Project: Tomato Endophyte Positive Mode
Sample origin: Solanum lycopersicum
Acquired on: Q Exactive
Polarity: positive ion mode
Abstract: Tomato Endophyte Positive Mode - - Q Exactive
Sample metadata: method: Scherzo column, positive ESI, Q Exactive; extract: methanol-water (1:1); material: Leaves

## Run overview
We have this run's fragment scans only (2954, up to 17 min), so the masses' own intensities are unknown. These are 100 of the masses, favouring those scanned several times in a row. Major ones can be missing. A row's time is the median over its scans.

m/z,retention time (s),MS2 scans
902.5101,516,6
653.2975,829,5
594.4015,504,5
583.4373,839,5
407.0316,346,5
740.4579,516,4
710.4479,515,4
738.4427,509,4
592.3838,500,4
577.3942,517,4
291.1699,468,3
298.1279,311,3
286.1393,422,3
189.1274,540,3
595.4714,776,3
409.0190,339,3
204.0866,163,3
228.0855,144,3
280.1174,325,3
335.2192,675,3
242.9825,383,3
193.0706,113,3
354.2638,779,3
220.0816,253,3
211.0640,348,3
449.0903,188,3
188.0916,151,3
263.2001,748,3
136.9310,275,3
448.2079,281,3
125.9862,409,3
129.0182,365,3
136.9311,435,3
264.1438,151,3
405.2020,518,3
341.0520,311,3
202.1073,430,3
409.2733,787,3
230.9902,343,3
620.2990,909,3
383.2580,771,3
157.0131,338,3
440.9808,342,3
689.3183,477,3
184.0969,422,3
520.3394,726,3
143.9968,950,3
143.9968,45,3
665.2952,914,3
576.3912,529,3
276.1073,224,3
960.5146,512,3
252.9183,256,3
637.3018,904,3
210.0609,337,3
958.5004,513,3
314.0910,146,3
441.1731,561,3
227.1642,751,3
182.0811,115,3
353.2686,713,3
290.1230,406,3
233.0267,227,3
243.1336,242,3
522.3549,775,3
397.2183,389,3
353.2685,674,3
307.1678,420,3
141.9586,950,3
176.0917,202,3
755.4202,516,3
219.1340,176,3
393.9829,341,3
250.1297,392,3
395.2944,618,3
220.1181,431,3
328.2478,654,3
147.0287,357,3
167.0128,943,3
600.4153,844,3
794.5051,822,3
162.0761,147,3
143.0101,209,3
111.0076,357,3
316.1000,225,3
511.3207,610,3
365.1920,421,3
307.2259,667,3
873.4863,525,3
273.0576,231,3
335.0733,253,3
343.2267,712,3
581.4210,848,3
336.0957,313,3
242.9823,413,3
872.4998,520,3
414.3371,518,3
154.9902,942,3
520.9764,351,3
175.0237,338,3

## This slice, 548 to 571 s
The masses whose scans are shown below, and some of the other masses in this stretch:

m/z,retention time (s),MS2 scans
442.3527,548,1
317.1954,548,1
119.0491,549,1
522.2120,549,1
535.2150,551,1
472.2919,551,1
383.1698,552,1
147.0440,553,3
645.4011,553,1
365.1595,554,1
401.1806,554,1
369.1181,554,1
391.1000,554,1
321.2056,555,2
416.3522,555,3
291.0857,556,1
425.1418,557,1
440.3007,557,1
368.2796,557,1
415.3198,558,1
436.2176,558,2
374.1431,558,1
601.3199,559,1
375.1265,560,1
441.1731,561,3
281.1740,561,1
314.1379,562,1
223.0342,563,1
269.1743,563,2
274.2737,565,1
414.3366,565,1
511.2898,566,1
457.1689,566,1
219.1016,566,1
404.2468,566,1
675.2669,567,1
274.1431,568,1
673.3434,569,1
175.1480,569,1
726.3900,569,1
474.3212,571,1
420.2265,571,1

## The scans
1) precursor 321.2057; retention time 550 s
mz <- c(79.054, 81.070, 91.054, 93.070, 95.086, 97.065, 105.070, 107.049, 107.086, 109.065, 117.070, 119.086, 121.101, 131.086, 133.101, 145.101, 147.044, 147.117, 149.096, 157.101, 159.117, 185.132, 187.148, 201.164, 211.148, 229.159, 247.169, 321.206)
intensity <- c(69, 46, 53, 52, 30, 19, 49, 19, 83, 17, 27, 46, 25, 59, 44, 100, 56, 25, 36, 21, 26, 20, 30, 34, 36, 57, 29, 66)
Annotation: Level 3: related to the [M+H]+ ion of nandrolone, CC12CCC3C4=C(CCC3C1CCC2O)CC(=O)CC4, with +CH2O2 (+46.0055 Da). Ion C19H29O4+, neutral C19H28O4. The formula is firmer than the structure.
Assigned peaks: m/z 79.054 C6H7+; m/z 81.070 C6H9+; m/z 91.054 C7H7+; m/z 93.070 C7H9+; m/z 95.086 C7H11+; m/z 97.065 C6H9O+; m/z 105.070 C8H9+; m/z 107.049 C7H7O+; m/z 107.086 C8H11+; m/z 109.065 C7H9O+; m/z 117.070 C9H9+; m/z 119.086 C9H11+; m/z 121.101 C9H13+; m/z 131.086 C10H11+; m/z 133.101 C10H13+; m/z 145.101 C11H13+; m/z 147.117 C11H15+; m/z 149.096 C10H13O+; m/z 157.101 C12H13+; m/z 159.117 C12H15+; m/z 185.132 C14H17+; m/z 187.148 C14H19+; m/z 321.206 C19H29O4+ (precursor)

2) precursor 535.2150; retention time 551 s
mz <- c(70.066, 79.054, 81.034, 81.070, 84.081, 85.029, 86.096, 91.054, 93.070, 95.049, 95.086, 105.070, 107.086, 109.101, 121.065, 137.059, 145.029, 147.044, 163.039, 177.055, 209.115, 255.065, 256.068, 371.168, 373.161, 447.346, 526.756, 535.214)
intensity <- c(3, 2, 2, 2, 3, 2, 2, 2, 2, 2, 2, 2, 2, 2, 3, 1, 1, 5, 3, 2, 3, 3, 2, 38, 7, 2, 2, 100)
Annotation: Tentative composition C25H36NaO11+. Estimated probability 0.60.
Assigned peaks: m/z 81.034 C5H5O+; m/z 81.070 C6H9+; m/z 85.029 C4H5O2+; m/z 93.070 C7H9+; m/z 95.049 C6H7O+; m/z 95.086 C7H11+; m/z 105.070 C8H9+; m/z 107.086 C8H11+; m/z 109.101 C8H13+; m/z 121.065 C8H9O+; m/z 147.044 C9H7O2+; m/z 163.039 C9H7O3+; m/z 177.055 C10H9O3+; m/z 209.115 C10H18NaO3+; m/z 255.065 C15H11O4+; m/z 371.168 C16H28NaO8+; m/z 373.161 C19H26NaO6+; m/z 535.214 C25H36NaO11+ (precursor)

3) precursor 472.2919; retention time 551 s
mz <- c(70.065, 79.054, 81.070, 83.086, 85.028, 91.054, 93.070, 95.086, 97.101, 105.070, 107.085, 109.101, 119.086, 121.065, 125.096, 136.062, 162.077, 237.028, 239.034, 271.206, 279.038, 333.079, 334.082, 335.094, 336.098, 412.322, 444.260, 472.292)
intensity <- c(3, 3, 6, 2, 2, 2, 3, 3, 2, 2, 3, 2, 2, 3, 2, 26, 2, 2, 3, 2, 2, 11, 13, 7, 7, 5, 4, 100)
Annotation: Tentative composition C25H38N5O4+. Estimated probability 0.56.
Assigned peaks: m/z 70.065 C4H8N+; m/z 79.054 C6H7+; m/z 81.070 C6H9+; m/z 83.086 C6H11+; m/z 85.028 C4H5O2+; m/z 91.054 C7H7+; m/z 93.070 C7H9+; m/z 95.086 C7H11+; m/z 97.101 C7H13+; m/z 105.070 C8H9+; m/z 107.085 C8H11+; m/z 109.101 C8H13+; m/z 119.086 C9H11+; m/z 121.065 C8H9O+; m/z 125.096 C8H13O+; m/z 136.062 C5H6N5+; m/z 162.077 C7H8N5+; m/z 271.206 C19H27O+; m/z 444.260 C23H34N5O4+ (C2H4 lost); m/z 472.292 C25H38N5O4+ (precursor)
Ranked candidates for C25H37N5O4 [M+H]+: Sorangiadenosine, C=C(C)C1CCC2(C)CCCC(C)(Nc3ncnc4c3ncn4C3OC(CO)C(O)C3O)C2C1 (0.22); not listed (0.78)

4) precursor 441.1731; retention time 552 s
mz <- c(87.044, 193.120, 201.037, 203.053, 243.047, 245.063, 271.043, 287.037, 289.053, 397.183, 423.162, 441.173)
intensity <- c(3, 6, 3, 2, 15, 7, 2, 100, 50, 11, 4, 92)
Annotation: C19H30NaO10+; most likely C19H30O10 as [M+Na]+. No structure assigned. Estimated probability 0.99.
Assigned peaks: m/z 193.120 C10H18NaO2+; m/z 243.047 C8H12NaO7+; m/z 245.063 C8H14NaO7+; m/z 287.037 C9H12NaO9+; m/z 289.053 C9H14NaO9+; m/z 397.183 C18H30NaO8+ (CO2 lost); m/z 423.162 C19H28NaO9+ (H2O lost); m/z 441.173 C19H30NaO10+ (precursor)

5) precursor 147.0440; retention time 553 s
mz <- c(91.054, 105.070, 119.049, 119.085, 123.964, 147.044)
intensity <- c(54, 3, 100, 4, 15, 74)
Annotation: The ion is C9H7O2+. Estimated probability 1.00.
Assigned peaks: m/z 91.054 C7H7+ (C2O2 lost); m/z 119.049 C8H7O+ (CO lost); m/z 147.044 C9H7O2+ (precursor)

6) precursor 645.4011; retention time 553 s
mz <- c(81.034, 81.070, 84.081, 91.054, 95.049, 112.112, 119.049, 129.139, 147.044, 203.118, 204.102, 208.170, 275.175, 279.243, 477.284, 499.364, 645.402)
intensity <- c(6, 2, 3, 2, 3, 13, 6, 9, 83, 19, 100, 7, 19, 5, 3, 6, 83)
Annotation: C38H53N4O5+; most likely C38H52N4O5 as [M+H]+. No structure assigned. Estimated probability 0.76.
Assigned peaks: m/z 81.034 C5H5O+; m/z 112.112 C7H14N+; m/z 119.049 C8H7O+; m/z 129.139 C7H17N2+; m/z 147.044 C9H7O2+; m/z 203.118 C12H15N2O+; m/z 204.102 C12H14NO2+; m/z 208.170 C13H22NO+; m/z 275.175 C16H23N2O2+; m/z 279.243 C17H31N2O+; m/z 499.364 C29H47N4O3+; m/z 645.402 C38H53N4O5+ (precursor)

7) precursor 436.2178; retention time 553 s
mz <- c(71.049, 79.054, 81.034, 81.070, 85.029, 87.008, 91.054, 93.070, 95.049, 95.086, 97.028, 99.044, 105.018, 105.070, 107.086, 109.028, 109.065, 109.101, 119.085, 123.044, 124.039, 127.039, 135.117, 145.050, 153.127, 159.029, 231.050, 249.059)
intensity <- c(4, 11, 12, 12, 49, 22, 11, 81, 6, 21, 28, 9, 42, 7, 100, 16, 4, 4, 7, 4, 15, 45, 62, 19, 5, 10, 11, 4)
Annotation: Comes out with scan 4, and the two masses fit one molecule, C19H30O10, as [M+Na]+ there and [M+NH4]+ here. That would make the ion C19H34NO10+.
Assigned peaks: m/z 79.054 C6H7+; m/z 81.034 C5H5O+; m/z 81.070 C6H9+; m/z 85.029 C4H5O2+; m/z 87.008 C3H3O3+; m/z 91.054 C7H7+; m/z 93.070 C7H9+; m/z 95.049 C6H7O+; m/z 95.086 C7H11+; m/z 97.028 C5H5O2+; m/z 99.044 C5H7O2+; m/z 105.018 C3H5O4+; m/z 105.070 C8H9+; m/z 107.086 C8H11+; m/z 109.028 C6H5O2+; m/z 119.085 C9H11+; m/z 127.039 C6H7O3+; m/z 135.117 C10H15+; m/z 145.050 C6H9O4+; m/z 153.127 C10H17O+; m/z 159.029 C6H7O5+; m/z 231.050 C9H11O7+
Ranked candidates for C19H30O10 [M+NH4]+: CC(C)C1=CC(OC2OC(COC(=O)CC(=O)O)C(O)C(O)C2O)C(C)(O)CC1 (0.11); CC(C)C1=C(OC2OC(COC(=O)CC(=O)O)C(O)C(O)C2O)CC(C)(O)CC1 (0.04); not listed (0.85)

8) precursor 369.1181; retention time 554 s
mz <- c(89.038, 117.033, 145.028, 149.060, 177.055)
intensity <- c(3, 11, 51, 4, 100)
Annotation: The ion is C17H21O9+. Estimated probability 1.00.
Assigned peaks: m/z 117.033 C8H5O+; m/z 145.028 C9H5O2+; m/z 177.055 C10H9O3+

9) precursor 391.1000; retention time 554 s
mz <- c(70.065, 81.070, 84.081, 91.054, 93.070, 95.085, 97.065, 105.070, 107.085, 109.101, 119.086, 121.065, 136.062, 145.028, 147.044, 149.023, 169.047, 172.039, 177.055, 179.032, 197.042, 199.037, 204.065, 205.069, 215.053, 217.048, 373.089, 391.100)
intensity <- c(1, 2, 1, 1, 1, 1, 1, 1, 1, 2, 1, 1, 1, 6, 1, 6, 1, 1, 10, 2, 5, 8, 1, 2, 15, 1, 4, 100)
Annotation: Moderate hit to 3-O-Feruloylquinic acid, COc1cc(C=CC(=O)OC2CC(O)(C(=O)O)CC(O)C2O)ccc1O; C17H20O9 as [M+Na]+. The formula is firmer than the structure.
Assigned peaks: m/z 81.070 C6H9+; m/z 95.085 C7H11+; m/z 145.028 C9H5O2+; m/z 149.023 C8H5O3+; m/z 177.055 C10H9O3+; m/z 179.032 C7H8NaO4+; m/z 197.042 C7H10NaO5+; m/z 199.037 C10H8NaO3+; m/z 215.053 C7H12NaO6+; m/z 373.089 C17H18NaO8+ (H2O lost); m/z 391.100 C17H20NaO9+ (precursor)

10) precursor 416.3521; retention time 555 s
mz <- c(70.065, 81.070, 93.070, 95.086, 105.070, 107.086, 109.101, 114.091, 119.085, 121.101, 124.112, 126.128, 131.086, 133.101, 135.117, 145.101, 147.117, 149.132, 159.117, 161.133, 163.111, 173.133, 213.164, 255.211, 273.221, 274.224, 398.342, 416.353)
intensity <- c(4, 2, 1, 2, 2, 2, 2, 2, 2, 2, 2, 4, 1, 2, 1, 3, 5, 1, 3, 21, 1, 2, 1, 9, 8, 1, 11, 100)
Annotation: [M+H]+, C27H45NO2, CC1CCC2(NC1)OC1CC3C4CCC5CC(O)CCC5(C)C4CCC3(C)C1C2C, Tomatidine [level 2].
Assigned peaks: m/z 70.065 C4H8N+; m/z 81.070 C6H9+; m/z 93.070 C7H9+; m/z 95.086 C7H11+; m/z 105.070 C8H9+; m/z 107.086 C8H11+; m/z 109.101 C8H13+; m/z 114.091 C6H12NO+; m/z 119.085 C9H11+; m/z 121.101 C9H13+; m/z 124.112 C8H14N+; m/z 126.128 C8H16N+; m/z 131.086 C10H11+; m/z 133.101 C10H13+; m/z 135.117 C10H15+; m/z 145.101 C11H13+; m/z 147.117 C11H15+; m/z 149.132 C11H17+; m/z 159.117 C12H15+; m/z 161.133 C12H17+; m/z 163.111 C11H15O+; m/z 173.133 C13H17+; m/z 213.164 C16H21+; m/z 255.211 C19H27+; m/z 273.221 C19H29O+; m/z 398.342 C27H44NO+ (H2O lost); m/z 416.353 C27H46NO2+ (precursor)

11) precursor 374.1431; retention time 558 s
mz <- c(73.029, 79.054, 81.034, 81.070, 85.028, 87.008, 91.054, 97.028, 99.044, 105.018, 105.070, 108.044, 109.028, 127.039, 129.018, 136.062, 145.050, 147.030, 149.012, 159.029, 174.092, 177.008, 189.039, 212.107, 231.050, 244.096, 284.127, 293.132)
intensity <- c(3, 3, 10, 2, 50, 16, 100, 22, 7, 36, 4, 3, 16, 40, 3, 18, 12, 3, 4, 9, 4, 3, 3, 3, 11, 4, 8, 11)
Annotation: [M+NH4]+ of C16H20O9; a weak lead is O=C(O)CC(=O)OCC1OC(OCc2ccccc2)C(O)C(O)C1O or something close to it. Estimated probability 0.54. Likely class: Organooxygen compounds.
Assigned peaks: m/z 81.034 C5H5O+; m/z 85.028 C4H5O2+; m/z 87.008 C3H3O3+; m/z 91.054 C7H7+; m/z 97.028 C5H5O2+; m/z 99.044 C5H7O2+; m/z 105.018 C3H5O4+; m/z 109.028 C6H5O2+; m/z 127.039 C6H7O3+; m/z 145.050 C6H9O4+; m/z 159.029 C6H7O5+; m/z 231.050 C9H11O7+

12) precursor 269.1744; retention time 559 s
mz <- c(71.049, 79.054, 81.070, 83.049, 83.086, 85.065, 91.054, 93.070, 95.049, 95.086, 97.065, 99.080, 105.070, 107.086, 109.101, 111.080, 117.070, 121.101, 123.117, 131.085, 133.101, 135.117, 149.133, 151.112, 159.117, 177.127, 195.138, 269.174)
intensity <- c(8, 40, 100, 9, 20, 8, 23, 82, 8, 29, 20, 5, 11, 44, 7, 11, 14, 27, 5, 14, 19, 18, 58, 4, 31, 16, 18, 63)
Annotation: The ion is C15H25O4+. Estimated probability 1.00.
Assigned peaks: m/z 71.049 C4H7O+; m/z 79.054 C6H7+; m/z 81.070 C6H9+; m/z 83.049 C5H7O+; m/z 83.086 C6H11+; m/z 85.065 C5H9O+; m/z 91.054 C7H7+; m/z 93.070 C7H9+; m/z 95.049 C6H7O+; m/z 95.086 C7H11+; m/z 97.065 C6H9O+; m/z 99.080 C6H11O+; m/z 105.070 C8H9+; m/z 107.086 C8H11+; m/z 109.101 C8H13+; m/z 111.080 C7H11O+; m/z 117.070 C9H9+; m/z 121.101 C9H13+; m/z 123.117 C9H15+; m/z 131.085 C10H11+; m/z 133.101 C10H13+; m/z 135.117 C10H15+; m/z 149.133 C11H17+; m/z 151.112 C10H15O+; m/z 159.117 C12H15+; m/z 177.127 C12H17O+ (C3H8O3 lost); m/z 195.138 C12H19O2+ (C3H6O2 lost); m/z 269.174 C15H25O4+ (precursor)

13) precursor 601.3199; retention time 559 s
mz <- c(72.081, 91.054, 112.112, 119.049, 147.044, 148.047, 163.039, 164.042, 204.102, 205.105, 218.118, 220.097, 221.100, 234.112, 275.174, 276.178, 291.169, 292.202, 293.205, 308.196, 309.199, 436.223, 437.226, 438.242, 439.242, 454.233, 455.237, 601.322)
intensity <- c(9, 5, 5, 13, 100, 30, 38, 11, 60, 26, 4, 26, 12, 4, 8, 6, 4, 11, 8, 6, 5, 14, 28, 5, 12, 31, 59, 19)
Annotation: Fragments with one fitting formula: 112.112 C7H14N+, 72.081 C4H10N+.

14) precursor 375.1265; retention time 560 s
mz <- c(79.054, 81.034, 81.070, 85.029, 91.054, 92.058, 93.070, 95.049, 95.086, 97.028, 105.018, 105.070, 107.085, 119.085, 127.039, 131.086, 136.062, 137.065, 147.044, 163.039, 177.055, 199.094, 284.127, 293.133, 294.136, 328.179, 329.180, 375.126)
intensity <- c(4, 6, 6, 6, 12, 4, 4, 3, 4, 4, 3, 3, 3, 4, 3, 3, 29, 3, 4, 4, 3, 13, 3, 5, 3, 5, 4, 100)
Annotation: Mass differences fit C6H8O6 to 199.094. Fragments with one fitting formula: 136.062 C5H6N5+, 131.086 C10H11+, 127.039 C6H7O3+, 119.085 C9H11+, 107.085 C8H11+, 105.070 C8H9+, 105.018 C3H5O4+, 97.028 C5H5O2+, 95.086 C7H11+, 93.070 C7H9+, 91.054 C7H7+, 85.029 C4H5O2+, 81.070 C6H9+, 81.034 C5H5O+, 79.054 C6H7+.

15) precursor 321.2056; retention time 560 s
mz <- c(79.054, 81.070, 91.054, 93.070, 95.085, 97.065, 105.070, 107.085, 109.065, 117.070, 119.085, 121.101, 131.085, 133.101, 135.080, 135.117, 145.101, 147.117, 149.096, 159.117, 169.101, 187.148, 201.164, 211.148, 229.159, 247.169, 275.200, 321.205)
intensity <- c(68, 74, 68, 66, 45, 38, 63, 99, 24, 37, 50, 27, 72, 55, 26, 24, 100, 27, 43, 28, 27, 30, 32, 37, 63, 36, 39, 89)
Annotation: Tentative: 3-HYDROXY-4-(SUCCIN-2-YL)-CARYOLANE delta-LACTONE (C19H28O4, [M+H]+), CC12CCC3C(CC3(C)C)C3(C1)OC(=O)CC(C(=O)O)C3CC2, or a close isomer.
Assigned peaks: m/z 79.054 C6H7+; m/z 81.070 C6H9+; m/z 91.054 C7H7+; m/z 93.070 C7H9+; m/z 95.085 C7H11+; m/z 105.070 C8H9+; m/z 107.085 C8H11+; m/z 109.065 C7H9O+; m/z 117.070 C9H9+; m/z 119.085 C9H11+; m/z 121.101 C9H13+; m/z 131.085 C10H11+; m/z 133.101 C10H13+; m/z 135.080 C9H11O+; m/z 135.117 C10H15+; m/z 145.101 C11H13+; m/z 147.117 C11H15+; m/z 159.117 C12H15+; m/z 169.101 C13H13+; m/z 321.205 C19H29O4+ (precursor)

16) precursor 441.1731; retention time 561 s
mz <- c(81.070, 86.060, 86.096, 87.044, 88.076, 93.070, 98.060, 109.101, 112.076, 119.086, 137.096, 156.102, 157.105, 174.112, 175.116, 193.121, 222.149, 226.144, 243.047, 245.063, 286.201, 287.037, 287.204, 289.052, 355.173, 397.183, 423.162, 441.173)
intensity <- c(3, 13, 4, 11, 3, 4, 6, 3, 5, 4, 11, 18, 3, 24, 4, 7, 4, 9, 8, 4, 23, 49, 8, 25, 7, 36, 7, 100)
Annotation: C19H30NaO10+; most likely C19H30O10 as [M+Na]+. No structure assigned. Estimated probability 0.95.
Assigned peaks: m/z 81.070 C6H9+; m/z 87.044 C4H7O2+; m/z 93.070 C7H9+; m/z 109.101 C8H13+; m/z 119.086 C9H11+; m/z 137.096 C9H13O+; m/z 193.121 C10H18NaO2+; m/z 243.047 C8H12NaO7+; m/z 245.063 C8H14NaO7+; m/z 287.037 C9H12NaO9+; m/z 289.052 C9H14NaO9+; m/z 355.173 C16H28NaO7+ (C3H2O3 lost); m/z 397.183 C18H30NaO8+ (CO2 lost); m/z 423.162 C19H28NaO9+ (H2O lost); m/z 441.173 C19H30NaO10+ (precursor)

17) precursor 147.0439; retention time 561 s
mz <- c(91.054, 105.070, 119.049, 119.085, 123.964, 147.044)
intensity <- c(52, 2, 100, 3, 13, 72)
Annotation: The ion is C9H7O2+. Estimated probability 1.00.
Assigned peaks: m/z 91.054 C7H7+ (C2O2 lost); m/z 119.049 C8H7O+ (CO lost); m/z 147.044 C9H7O2+ (precursor)

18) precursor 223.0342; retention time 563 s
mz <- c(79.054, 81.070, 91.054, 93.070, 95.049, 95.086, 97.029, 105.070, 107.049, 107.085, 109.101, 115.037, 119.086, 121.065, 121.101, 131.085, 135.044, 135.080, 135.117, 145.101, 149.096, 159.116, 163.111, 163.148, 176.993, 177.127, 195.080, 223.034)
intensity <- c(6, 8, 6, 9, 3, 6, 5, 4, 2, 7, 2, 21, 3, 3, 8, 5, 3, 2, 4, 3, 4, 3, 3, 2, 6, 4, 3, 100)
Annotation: Tentative composition C5H13NaO6P+. This ion alone may not settle the call.

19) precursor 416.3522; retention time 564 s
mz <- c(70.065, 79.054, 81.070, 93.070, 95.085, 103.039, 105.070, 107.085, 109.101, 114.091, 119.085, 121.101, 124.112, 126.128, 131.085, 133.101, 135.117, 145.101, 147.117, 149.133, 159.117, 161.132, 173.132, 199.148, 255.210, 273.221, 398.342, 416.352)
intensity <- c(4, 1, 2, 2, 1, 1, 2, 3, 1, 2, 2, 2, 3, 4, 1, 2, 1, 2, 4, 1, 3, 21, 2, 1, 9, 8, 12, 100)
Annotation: Putatively Tomatidine (C27H45NO2, [M+H]+): CC1CCC2(NC1)OC1CC3C4CCC5CC(O)CCC5(C)C4CCC3(C)C1C2C.
Assigned peaks: m/z 70.065 C4H8N+; m/z 79.054 C6H7+; m/z 81.070 C6H9+; m/z 93.070 C7H9+; m/z 95.085 C7H11+; m/z 105.070 C8H9+; m/z 107.085 C8H11+; m/z 109.101 C8H13+; m/z 114.091 C6H12NO+; m/z 119.085 C9H11+; m/z 121.101 C9H13+; m/z 124.112 C8H14N+; m/z 126.128 C8H16N+; m/z 131.085 C10H11+; m/z 133.101 C10H13+; m/z 135.117 C10H15+; m/z 145.101 C11H13+; m/z 147.117 C11H15+; m/z 149.133 C11H17+; m/z 159.117 C12H15+; m/z 161.132 C12H17+; m/z 173.132 C13H17+; m/z 199.148 C15H19+; m/z 255.210 C19H27+; m/z 273.221 C19H29O+; m/z 398.342 C27H44NO+ (H2O lost); m/z 416.352 C27H46NO2+ (precursor)

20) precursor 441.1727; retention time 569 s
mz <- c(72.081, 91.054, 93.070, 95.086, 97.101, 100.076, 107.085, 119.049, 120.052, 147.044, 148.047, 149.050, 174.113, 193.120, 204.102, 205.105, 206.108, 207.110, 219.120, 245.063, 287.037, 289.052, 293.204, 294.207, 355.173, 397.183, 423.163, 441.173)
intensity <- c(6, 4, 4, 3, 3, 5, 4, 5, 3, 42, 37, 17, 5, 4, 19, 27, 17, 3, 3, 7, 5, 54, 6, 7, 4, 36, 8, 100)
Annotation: C19H30NaO10+; most likely C19H30O10 as [M+Na]+. No structure assigned. This scan alone may not settle the call. Estimated probability 0.93.
Assigned peaks: m/z 91.054 C7H7+; m/z 93.070 C7H9+; m/z 95.086 C7H11+; m/z 97.101 C7H13+; m/z 107.085 C8H11+; m/z 119.049 C8H7O+; m/z 147.044 C9H7O2+; m/z 193.120 C10H18NaO2+; m/z 245.063 C8H14NaO7+; m/z 287.037 C9H12NaO9+; m/z 289.052 C9H14NaO9+; m/z 355.173 C16H28NaO7+ (C3H2O3 lost); m/z 397.183 C18H30NaO8+ (CO2 lost); m/z 423.163 C19H28NaO9+ (H2O lost); m/z 441.173 C19H30NaO10+ (precursor)
Ranked candidates for C19H30O10 [M+Na]+: CC(C)C1=CC(OC2OC(COC(=O)CC(=O)O)C(O)C(O)C2O)C(C)(O)CC1 (0.15); C=CC(C)(O)CCC=C(C)COC1OC(COC(=O)CC(=O)O)C(O)C(O)C1O (in silico) (0.04); not listed (0.81)

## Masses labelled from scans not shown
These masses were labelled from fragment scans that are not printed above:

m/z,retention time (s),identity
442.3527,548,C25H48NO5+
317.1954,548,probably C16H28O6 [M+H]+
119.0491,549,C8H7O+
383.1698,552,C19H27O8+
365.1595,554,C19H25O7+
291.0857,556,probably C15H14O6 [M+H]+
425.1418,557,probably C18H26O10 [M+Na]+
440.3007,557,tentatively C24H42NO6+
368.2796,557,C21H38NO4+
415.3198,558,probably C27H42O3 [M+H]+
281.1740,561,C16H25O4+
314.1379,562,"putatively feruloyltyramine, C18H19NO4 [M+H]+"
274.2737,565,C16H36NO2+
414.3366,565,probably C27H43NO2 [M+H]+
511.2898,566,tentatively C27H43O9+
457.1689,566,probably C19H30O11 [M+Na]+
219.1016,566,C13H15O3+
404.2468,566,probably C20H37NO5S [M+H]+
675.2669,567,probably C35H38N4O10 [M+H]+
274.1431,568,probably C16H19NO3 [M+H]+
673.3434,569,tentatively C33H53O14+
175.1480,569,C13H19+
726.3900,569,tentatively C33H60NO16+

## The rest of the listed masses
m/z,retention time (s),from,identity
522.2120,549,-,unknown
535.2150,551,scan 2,tentatively C25H36NaO11+
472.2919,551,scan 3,tentatively C25H38N5O4+
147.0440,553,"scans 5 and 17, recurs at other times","C9H7O2+ (perhaps background, or a peak's tail)"
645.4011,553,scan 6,probably C38H52N4O5 [M+H]+
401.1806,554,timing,probably [M+H-H2O]+ of the molecule that gives 436.2176 (C19H30O10)
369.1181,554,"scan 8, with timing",probably [M+H]+ of the molecule that gives 391.1000 (tentatively 3-O-Feruloylquinic acid or an isomer)
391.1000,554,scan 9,"tentatively 3-O-Feruloylquinic acid or an isomer, C17H20O9 [M+Na]+"
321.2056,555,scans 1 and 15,"tentatively 3-HYDROXY-4-(SUCCIN-2-YL)-CARYOLANE delta-LACTONE or an isomer, C19H28O4 [M+H]+"
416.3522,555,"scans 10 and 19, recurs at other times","putatively Tomatidine, C27H45NO2 [M+H]+ (perhaps background, or a peak's tail)"
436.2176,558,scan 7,probably C19H30O10 [M+NH4]+
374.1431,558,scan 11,"tentatively O=C(O)CC(=O)OCC1OC(OCc2ccccc2)C(O)C(O)C1O or an isomer, C16H20O9 [M+NH4]+"
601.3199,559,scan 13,unknown
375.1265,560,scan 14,unknown
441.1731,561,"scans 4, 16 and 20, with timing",probably [M+Na]+ of the molecule that gives 436.2176 (C19H30O10)
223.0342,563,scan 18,tentatively C5H13NaO6P+
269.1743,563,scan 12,C15H25O4+
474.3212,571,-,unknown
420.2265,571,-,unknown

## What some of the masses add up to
- At 554 s, 2 masses probably come from one molecule, tentatively 3-O-Feruloylquinic acid or an isomer (C17H20O9): 391.1000 [M+Na]+ and 369.1181 [M+H]+.
- At 558 s, 3 masses probably come from one molecule, C19H30O10: 436.2176 [M+NH4]+, 441.1731 [M+Na]+ and 401.1806 [M+H-H2O]+.